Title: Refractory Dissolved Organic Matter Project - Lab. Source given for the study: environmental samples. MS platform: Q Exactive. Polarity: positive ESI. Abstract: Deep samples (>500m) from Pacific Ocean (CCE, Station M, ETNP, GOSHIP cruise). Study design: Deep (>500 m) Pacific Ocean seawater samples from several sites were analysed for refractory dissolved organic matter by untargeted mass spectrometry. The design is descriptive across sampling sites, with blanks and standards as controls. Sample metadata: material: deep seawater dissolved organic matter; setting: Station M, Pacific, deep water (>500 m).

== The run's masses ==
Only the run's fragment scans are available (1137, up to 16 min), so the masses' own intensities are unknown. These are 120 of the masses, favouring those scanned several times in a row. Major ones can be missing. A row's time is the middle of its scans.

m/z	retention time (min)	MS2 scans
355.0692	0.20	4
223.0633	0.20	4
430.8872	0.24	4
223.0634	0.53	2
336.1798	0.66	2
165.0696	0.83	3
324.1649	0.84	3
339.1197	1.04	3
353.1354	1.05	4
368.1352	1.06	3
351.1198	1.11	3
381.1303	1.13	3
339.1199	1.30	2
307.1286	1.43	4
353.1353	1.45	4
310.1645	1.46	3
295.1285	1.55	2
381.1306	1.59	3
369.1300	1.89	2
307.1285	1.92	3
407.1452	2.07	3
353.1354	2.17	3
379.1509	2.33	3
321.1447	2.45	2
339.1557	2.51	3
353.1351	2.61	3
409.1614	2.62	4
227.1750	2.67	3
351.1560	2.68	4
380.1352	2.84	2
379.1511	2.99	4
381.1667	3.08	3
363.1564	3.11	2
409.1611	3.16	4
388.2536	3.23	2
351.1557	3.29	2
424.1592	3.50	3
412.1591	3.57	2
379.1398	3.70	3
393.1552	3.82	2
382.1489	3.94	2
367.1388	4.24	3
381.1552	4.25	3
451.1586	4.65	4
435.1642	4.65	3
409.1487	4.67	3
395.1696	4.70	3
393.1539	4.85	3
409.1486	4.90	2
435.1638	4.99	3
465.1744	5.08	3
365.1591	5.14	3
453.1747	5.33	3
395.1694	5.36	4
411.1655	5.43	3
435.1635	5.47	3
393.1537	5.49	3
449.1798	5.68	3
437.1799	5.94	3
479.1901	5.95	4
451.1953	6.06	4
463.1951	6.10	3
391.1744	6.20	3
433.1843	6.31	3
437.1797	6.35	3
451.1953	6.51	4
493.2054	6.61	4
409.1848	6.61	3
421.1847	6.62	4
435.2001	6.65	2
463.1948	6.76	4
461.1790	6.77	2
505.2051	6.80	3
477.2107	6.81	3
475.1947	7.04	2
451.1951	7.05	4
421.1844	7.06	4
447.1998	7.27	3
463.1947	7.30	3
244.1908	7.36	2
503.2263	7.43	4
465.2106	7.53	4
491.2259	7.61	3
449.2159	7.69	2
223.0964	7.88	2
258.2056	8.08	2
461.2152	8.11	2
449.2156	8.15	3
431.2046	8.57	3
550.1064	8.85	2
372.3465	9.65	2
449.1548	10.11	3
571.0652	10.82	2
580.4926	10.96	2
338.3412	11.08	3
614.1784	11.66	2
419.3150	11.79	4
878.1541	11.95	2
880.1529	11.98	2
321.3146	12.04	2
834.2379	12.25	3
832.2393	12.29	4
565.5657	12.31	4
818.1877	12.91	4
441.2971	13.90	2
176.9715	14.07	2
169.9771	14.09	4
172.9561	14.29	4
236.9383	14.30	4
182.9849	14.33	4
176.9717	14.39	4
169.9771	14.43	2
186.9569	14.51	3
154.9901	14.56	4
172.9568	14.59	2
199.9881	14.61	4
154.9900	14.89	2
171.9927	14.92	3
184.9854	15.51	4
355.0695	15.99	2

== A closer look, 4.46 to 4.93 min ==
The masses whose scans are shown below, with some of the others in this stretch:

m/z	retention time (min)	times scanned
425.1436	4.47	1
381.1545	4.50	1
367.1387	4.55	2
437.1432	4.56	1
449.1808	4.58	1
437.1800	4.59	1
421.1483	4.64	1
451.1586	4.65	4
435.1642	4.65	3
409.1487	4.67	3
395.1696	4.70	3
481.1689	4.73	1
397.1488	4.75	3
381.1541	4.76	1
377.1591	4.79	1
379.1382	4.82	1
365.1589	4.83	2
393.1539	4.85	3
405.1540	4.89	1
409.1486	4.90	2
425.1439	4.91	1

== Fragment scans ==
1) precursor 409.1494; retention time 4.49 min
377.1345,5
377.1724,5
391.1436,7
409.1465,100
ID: The ion is C20H25O9+. A better scan would help confirm this.

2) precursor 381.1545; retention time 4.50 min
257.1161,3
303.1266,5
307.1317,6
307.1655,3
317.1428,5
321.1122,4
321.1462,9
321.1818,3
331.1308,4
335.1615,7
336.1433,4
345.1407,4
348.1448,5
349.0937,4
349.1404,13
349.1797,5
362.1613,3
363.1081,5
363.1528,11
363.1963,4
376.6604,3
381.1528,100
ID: Ion formula probably C19H25O8+. A better scan would help confirm this.

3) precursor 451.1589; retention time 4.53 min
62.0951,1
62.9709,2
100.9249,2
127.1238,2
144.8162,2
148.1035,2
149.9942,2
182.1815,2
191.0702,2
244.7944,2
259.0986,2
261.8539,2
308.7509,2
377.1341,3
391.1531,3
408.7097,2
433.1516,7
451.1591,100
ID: The ion is C22H27O10+. A better scan would help confirm this.

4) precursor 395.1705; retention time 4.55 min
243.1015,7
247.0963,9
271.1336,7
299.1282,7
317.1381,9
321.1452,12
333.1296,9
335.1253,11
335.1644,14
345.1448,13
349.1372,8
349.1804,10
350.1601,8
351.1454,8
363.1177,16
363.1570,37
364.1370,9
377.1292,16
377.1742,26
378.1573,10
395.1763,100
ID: Ion formula probably C20H27O8+. A better scan would help confirm this.

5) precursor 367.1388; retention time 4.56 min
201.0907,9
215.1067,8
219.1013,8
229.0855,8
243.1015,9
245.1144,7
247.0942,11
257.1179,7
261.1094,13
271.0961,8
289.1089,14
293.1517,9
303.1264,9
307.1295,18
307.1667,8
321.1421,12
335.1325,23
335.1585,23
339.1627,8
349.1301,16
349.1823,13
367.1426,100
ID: No formula scored well. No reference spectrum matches.

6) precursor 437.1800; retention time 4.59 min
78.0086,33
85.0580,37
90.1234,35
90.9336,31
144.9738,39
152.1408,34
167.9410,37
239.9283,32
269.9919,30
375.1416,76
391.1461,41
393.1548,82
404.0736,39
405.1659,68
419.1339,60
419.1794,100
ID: Ion formula probably C22H29O9+. A better scan would help confirm this.

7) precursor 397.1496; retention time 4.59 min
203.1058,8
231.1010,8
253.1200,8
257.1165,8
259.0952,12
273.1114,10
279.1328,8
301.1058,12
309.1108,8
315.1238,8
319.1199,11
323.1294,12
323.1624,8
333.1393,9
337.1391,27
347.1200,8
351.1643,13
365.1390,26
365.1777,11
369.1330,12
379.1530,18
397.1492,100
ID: Ion formula probably C19H25O9+. A better scan would help confirm this.

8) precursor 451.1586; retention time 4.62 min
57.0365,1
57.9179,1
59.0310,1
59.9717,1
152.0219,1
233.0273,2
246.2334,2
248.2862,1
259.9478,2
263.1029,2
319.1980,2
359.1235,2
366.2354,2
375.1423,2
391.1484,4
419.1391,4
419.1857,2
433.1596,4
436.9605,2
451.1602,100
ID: The ion is C22H27O10+. A better scan would help confirm this.

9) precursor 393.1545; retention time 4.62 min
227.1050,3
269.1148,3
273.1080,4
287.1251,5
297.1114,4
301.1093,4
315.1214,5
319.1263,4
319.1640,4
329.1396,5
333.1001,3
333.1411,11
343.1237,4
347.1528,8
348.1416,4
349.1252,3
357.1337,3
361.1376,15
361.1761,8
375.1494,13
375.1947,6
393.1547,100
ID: The ion is C20H25O8+. A better scan would help confirm this.

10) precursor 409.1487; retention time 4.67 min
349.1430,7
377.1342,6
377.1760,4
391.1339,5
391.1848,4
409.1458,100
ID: The ion is C20H25O9+. A better scan would help confirm this.

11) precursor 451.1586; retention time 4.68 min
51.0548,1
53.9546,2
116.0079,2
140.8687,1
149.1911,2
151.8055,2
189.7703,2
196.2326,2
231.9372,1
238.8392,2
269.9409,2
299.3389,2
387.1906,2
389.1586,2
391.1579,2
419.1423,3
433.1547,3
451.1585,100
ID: The ion is C22H27O10+. A better scan would help confirm this.

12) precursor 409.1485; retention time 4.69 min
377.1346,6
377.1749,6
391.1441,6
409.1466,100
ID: Ion formula probably C20H25O9+. A better scan would help confirm this.

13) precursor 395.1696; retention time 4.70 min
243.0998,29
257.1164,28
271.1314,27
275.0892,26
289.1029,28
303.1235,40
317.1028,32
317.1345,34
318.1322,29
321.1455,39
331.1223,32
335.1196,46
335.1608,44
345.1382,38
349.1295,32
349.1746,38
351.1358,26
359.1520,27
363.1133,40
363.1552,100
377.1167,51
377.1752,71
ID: The ion is C20H27O8+. A better scan would help confirm this.

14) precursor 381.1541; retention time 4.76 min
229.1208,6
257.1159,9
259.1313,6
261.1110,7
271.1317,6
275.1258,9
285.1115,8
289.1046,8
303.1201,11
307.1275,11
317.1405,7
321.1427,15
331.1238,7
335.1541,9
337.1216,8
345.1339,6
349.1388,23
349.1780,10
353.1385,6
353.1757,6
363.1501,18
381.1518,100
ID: The ion is C19H25O8+. A better scan would help confirm this.

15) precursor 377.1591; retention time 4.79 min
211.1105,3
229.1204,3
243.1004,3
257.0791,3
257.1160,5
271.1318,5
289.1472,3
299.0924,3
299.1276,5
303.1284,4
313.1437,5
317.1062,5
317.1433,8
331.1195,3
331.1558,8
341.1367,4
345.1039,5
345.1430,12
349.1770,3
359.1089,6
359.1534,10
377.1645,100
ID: Neutral losses: 2 H2O to 341.1367, CH2O2 + H2O to 313.1437. No formula scored well. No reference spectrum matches.

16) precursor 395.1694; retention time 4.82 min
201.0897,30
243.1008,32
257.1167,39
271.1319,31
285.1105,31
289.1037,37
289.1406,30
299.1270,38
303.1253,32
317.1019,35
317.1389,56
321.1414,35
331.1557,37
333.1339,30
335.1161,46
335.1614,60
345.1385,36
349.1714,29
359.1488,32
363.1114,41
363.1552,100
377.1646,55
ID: The ion is C20H27O8+. A better scan would help confirm this.

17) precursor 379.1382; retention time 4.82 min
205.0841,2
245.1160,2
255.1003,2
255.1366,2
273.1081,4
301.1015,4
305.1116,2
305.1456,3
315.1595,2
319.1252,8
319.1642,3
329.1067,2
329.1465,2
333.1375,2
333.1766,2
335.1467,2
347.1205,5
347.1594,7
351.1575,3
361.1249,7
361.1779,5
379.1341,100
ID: Neutral losses: CO2 to 335.1467. No formula scored well. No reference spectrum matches.

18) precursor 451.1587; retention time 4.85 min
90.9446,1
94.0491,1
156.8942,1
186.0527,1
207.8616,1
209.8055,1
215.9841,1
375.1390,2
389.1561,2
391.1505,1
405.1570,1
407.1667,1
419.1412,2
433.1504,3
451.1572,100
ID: Ion formula probably C22H27O10+. A better scan would help confirm this.

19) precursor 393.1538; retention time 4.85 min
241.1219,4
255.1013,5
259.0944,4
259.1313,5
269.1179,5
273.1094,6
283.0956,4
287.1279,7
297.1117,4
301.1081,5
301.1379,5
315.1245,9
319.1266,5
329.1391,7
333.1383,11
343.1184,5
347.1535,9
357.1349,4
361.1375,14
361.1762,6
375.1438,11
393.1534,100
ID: The ion is C20H25O8+. A better scan would help confirm this.

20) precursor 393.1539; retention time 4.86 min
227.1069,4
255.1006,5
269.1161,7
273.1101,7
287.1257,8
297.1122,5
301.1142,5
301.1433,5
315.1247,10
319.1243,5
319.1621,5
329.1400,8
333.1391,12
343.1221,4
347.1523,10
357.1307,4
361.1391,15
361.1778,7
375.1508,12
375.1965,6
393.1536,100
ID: Ion formula probably C20H25O8+. A better scan would help confirm this.

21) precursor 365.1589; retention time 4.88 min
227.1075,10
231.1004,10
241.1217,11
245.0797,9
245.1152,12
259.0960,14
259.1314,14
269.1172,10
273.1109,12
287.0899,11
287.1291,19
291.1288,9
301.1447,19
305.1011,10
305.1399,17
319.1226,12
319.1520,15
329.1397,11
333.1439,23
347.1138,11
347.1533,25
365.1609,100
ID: Neutral losses: CH2O2 to 319.1520. No formula scored well. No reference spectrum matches.

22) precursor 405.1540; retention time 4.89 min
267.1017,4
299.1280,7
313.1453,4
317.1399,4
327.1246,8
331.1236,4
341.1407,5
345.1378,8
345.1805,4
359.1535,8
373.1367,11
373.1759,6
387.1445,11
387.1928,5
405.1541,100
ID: The ion is C21H25O8+. A better scan would help confirm this.

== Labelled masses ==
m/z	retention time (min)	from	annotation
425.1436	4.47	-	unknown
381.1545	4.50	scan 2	tentatively C19H25O8+
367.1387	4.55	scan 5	unknown
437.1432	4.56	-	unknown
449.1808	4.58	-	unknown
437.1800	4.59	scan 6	tentatively C22H29O9+
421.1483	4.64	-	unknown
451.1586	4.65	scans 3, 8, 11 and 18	probably C22H27O10+
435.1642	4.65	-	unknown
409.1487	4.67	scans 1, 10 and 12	probably C20H25O9+
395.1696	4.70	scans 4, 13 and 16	tentatively C20H27O8+
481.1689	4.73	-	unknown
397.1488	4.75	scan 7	tentatively C19H25O9+
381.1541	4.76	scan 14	probably C19H25O8+
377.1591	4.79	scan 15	unknown
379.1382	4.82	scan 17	unknown
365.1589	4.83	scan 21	unknown
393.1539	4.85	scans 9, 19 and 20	probably C20H25O8+
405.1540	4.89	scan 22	probably C21H25O8+
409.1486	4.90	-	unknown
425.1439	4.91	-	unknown